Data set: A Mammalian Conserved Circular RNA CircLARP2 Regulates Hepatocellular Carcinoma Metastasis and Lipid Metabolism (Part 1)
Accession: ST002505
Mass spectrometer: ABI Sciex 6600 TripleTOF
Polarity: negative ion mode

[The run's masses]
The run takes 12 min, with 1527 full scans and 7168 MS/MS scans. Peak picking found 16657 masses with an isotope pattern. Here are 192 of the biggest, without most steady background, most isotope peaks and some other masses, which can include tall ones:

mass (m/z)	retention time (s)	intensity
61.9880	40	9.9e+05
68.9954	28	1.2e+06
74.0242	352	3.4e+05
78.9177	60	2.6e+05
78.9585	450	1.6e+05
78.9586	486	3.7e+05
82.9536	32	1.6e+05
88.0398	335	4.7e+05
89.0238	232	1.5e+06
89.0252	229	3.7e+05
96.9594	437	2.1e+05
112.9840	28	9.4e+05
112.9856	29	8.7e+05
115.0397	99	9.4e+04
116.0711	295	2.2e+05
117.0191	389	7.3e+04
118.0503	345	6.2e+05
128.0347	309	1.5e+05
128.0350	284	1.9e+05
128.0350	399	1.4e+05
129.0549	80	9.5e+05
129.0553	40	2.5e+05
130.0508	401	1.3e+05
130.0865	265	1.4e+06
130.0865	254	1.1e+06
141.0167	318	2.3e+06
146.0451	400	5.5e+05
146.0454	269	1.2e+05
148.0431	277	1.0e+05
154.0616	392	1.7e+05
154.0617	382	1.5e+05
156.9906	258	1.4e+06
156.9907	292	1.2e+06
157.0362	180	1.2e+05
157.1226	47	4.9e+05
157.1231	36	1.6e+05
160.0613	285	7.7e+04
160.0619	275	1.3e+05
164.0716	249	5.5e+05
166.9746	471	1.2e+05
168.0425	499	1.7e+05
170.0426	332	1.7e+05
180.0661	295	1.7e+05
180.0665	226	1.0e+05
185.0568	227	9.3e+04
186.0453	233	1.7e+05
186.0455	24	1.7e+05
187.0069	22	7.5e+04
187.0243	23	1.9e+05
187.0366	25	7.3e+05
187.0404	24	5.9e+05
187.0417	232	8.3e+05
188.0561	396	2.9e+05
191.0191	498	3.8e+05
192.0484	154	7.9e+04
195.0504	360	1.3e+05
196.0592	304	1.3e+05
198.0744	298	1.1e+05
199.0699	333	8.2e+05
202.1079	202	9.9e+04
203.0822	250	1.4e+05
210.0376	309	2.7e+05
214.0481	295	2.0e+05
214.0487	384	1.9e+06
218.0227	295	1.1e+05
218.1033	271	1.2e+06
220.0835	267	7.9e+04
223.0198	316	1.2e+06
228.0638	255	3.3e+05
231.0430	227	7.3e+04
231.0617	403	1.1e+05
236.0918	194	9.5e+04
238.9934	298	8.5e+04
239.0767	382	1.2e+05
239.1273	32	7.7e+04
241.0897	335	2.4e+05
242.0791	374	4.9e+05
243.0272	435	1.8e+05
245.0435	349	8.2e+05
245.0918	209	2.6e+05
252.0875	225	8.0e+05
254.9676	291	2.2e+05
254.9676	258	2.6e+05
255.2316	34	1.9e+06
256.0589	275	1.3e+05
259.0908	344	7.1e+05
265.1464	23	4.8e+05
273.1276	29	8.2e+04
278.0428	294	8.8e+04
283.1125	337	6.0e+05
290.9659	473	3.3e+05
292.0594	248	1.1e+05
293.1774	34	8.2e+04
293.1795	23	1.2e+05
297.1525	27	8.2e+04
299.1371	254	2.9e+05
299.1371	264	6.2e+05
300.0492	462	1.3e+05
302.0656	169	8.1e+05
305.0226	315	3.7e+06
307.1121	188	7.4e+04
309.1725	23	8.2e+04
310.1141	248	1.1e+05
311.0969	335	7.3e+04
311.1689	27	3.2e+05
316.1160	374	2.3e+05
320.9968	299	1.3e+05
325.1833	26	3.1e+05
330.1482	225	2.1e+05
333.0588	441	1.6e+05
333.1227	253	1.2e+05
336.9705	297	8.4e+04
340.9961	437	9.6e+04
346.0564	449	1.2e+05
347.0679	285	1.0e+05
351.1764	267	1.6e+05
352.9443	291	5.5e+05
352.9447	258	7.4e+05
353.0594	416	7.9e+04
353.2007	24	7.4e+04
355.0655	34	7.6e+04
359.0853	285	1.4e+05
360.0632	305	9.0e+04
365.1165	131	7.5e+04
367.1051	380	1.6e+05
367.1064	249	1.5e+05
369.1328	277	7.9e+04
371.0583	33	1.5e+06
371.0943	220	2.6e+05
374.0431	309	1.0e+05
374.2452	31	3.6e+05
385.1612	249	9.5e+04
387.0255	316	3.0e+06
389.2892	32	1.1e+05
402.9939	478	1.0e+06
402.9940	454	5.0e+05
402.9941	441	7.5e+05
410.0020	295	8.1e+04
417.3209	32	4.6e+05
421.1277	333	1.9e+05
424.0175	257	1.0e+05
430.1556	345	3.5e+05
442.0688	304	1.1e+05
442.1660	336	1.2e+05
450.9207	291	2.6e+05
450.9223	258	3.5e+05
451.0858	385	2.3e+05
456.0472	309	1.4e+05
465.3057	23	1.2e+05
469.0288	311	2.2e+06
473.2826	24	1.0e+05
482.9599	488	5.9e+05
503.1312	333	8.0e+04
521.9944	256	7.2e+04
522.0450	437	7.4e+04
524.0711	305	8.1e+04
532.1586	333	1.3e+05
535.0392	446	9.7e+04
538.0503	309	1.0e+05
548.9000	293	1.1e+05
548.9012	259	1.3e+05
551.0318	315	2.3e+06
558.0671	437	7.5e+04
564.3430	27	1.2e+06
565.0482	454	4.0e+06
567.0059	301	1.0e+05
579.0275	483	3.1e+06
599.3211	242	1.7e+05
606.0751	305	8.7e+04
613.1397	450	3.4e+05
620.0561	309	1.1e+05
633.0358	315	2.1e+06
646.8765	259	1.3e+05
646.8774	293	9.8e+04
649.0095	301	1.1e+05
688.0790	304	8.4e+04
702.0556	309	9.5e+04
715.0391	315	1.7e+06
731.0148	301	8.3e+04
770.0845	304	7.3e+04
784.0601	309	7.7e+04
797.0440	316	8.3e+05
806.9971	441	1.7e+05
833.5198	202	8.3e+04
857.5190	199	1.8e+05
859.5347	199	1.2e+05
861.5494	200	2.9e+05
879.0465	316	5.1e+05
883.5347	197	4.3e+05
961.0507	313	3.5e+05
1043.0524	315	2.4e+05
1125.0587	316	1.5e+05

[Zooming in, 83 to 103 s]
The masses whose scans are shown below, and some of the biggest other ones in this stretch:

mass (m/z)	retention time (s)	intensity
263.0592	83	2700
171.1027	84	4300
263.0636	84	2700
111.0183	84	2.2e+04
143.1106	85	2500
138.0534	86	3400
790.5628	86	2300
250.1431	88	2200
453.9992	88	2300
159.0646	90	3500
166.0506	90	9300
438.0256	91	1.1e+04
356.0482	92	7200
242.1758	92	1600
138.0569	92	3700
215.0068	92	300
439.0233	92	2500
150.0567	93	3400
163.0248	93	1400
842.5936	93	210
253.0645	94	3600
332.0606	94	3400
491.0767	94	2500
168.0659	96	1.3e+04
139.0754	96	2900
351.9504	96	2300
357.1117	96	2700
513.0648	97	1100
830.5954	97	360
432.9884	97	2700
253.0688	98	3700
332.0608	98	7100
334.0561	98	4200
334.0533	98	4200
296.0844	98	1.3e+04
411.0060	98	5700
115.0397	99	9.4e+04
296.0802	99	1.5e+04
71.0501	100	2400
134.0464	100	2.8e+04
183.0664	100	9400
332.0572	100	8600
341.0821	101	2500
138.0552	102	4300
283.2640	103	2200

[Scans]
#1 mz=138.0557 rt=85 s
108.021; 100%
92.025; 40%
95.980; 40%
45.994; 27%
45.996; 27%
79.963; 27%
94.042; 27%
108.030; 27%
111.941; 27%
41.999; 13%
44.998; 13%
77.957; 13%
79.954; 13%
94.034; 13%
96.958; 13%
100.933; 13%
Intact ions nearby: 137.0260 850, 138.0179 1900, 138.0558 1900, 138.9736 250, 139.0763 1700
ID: Ion formula probably C7H8NO2-. Some main peaks are unassigned, so the spectrum may be mixed. The spectrum may be mixed.

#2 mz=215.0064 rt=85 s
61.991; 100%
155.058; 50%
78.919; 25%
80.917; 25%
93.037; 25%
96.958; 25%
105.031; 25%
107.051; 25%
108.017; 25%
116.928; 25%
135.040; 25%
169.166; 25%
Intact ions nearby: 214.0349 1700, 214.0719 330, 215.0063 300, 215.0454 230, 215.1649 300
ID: No confident match or formula. The spectrum may be mixed.

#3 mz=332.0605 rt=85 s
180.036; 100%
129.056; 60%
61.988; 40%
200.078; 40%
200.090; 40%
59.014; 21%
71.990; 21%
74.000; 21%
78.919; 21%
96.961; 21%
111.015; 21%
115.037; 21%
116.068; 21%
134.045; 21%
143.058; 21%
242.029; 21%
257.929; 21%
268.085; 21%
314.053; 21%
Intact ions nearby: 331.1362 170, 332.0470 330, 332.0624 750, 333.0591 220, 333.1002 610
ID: Ion formula probably C11H15ClN5O3S-. This ion alone may not settle the call.
Peak assignments: 59.014 C2H3O2- | 129.056 C6H9O3- | 143.058 C4H7N4O2- | 200.078 C6H10N5O3- | 268.085 C10H14N5O2S-

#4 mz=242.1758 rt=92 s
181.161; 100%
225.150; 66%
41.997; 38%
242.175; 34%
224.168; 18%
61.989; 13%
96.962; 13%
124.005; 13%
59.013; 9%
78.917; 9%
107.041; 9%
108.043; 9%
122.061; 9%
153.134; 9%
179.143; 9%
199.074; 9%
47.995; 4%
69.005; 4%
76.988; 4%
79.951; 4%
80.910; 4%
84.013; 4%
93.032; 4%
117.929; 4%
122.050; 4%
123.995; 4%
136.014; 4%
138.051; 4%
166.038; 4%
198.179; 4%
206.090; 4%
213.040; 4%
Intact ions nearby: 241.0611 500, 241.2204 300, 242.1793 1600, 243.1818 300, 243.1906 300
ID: The ion is C13H24NO3-. A better scan would help confirm this.

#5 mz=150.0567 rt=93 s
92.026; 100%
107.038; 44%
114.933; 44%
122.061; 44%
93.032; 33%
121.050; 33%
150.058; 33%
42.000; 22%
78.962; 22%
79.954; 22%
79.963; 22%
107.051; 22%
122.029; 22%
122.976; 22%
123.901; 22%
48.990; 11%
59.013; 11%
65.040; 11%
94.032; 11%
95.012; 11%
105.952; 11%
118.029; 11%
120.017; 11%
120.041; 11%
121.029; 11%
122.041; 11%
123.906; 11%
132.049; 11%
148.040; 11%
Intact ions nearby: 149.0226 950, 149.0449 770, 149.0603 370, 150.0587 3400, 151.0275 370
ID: Ion C8H8NO2-, likely [M-H]- of C8H9NO2; structure open.

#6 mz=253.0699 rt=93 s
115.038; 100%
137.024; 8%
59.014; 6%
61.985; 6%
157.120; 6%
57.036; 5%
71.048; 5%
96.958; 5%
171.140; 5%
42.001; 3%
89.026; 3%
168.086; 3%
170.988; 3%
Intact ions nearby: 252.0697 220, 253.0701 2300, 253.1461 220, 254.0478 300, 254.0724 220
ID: Small ions: 59.014 C2H3O2-.

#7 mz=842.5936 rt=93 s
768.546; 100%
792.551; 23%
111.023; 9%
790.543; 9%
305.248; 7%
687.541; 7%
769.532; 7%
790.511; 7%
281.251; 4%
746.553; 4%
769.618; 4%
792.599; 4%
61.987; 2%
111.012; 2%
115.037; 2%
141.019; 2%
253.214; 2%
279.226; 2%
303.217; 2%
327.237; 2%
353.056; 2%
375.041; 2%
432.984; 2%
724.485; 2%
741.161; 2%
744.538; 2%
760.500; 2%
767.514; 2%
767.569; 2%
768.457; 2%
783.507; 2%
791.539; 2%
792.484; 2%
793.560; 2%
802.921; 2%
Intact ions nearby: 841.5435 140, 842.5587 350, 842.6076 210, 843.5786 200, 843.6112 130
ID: The ion is C46H85NO10P-. Some main peaks are unassigned, so the spectrum may be mixed.

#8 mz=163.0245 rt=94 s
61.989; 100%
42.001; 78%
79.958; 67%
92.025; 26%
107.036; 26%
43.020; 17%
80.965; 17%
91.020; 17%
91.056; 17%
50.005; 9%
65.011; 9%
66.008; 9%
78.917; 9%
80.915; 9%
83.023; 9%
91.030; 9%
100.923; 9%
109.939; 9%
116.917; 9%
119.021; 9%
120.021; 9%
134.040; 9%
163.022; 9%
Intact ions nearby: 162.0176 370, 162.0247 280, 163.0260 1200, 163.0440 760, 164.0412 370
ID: Small ions: 91.056 C7H7-, 43.020 C2H3O-. The spectrum may be mixed.

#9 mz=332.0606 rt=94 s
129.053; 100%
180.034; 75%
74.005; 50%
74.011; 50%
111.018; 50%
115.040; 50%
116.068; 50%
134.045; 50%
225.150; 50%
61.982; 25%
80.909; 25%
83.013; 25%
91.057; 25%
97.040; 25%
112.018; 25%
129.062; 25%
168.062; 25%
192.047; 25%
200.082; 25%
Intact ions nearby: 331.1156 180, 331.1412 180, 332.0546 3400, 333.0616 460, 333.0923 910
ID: Ion formula probably C11H15ClN5O3S-. This ion alone may not settle the call.
Peak assignments: 83.013 C4H3O2- | 97.040 C4H5N2O- | 115.040 C5H7O3-

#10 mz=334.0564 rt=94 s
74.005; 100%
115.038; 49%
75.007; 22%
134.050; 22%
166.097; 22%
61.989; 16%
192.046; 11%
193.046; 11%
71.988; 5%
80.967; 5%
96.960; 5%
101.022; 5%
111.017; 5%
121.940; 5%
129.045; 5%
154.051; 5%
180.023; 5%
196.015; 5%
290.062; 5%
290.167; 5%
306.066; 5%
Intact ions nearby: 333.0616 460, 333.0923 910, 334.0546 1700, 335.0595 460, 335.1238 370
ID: Unknown.

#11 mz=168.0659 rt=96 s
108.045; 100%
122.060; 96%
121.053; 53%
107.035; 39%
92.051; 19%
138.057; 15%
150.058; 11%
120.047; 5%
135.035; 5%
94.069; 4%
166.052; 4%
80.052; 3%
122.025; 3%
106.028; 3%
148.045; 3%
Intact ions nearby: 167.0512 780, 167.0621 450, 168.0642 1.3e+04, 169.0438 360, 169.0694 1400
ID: Putatively pyridoxine (C8H11NO3, [M-H]-): Cc1ncc(CO)c(CO)c1O. Class: Organoheterocyclic compounds > Pyridines and derivatives.
Peak assignments: 80.052 C5H6N- | 92.051 C6H6N- | 108.045 C6H6NO- | 120.047 C7H6NO- | 122.060 C7H8NO-

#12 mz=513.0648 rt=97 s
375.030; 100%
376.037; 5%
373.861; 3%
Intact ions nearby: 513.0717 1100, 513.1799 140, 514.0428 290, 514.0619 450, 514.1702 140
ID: Formula candidates: C20H21N2O10S2-, score 0.16; C15H23N4O10P2S-, score 0.14.

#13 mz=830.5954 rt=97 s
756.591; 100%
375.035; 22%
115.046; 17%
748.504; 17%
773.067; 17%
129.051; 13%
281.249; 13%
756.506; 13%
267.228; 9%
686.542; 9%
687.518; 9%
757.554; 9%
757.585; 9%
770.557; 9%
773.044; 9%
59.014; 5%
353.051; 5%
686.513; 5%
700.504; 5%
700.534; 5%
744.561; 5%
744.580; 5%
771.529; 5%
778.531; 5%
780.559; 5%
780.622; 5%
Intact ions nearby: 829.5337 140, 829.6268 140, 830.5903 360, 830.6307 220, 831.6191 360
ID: Likely the lipid PC 36:2 (C44H84NO8P, [M+HCOO]-).
Peak assignments: 59.014 C2H3O2- | 281.249 C18H33O2- | 686.513 C38H73NO7P- | 756.591 C43H83NO7P-

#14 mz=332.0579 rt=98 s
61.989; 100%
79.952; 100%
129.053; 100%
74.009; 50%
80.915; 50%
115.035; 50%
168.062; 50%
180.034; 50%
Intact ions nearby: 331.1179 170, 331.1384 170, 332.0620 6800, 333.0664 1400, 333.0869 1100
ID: Ion formula probably C11H15ClN5O3S-. This ion alone may not settle the call. Some main peaks are unassigned, so the spectrum may be mixed.

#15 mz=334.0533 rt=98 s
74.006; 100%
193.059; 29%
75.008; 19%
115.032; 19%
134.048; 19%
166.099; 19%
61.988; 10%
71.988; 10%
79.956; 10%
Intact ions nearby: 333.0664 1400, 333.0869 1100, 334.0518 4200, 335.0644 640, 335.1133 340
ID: Formula candidates: C11H16N3O5S2-, score 0.10.

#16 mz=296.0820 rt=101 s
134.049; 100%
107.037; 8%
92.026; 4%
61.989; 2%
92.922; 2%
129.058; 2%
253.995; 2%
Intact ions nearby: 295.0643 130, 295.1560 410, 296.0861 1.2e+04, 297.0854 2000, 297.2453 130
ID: [M-H]- of C11H15N5O3S; best candidate, uncertain: 5'-methylthioadenosine, CSCC1OC(n2cnc3c(N)ncnc32)C(O)C1O.
Peak assignments: 107.037 C4H3N4-
Ranked candidates for C11H15N5O3S [M-H]-: 5'-methylthioadenosine, CSCC1OC(n2cnc3c(N)ncnc32)C(O)C1O, p=52% | none of these, p=48%

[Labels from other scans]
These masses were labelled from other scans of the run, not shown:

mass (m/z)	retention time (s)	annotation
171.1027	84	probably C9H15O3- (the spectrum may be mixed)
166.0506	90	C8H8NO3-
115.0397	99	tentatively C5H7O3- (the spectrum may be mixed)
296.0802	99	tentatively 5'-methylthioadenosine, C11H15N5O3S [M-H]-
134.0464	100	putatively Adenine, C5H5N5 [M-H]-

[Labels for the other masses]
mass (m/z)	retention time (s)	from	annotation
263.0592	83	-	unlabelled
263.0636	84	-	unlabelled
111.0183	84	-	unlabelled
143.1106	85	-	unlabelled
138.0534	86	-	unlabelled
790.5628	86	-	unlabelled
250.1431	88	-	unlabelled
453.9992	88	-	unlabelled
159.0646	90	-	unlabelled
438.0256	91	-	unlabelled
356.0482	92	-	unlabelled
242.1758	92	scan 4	probably C13H24NO3-
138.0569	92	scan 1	tentatively C7H8NO2- (the spectrum may be mixed)
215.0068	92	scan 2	unlabelled
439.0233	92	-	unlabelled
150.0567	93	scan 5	probably C8H9NO2 [M-H]-
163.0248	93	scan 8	unlabelled
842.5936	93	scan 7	probably C46H85NO10P- (the spectrum may be mixed)
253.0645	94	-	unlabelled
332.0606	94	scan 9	tentatively C11H15ClN5O3S-
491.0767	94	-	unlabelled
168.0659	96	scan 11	putatively pyridoxine, C8H11NO3 [M-H]-
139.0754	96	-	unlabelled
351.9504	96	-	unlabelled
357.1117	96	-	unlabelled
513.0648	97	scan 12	unlabelled
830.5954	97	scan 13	likely PC 36:2, C44H84NO8P [M+HCOO]-
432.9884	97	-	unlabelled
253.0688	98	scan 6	unlabelled
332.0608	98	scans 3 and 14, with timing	probably [M+Cl]- of the molecule that gives 296.0844 (tentatively 5'-methylthioadenosine)
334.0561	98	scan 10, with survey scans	probably an isotope peak of 332.0572
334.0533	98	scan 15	unlabelled
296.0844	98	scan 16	tentatively 5'-methylthioadenosine, C11H15N5O3S [M-H]-
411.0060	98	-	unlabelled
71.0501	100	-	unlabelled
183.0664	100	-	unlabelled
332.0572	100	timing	probably [M+Cl]- of the molecule that gives 296.0802 (tentatively 5'-methylthioadenosine)
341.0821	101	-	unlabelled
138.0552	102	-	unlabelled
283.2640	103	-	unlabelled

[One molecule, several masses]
- At 98 s, 2 masses probably come from one molecule, tentatively 5'-methylthioadenosine (C11H15N5O3S): 296.0844 [M-H]- and 332.0608 [M+Cl]-.
- At 99 s, 2 masses probably come from one molecule, tentatively 5'-methylthioadenosine (C11H15N5O3S): 296.0802 [M-H]- and 332.0572 [M+Cl]-.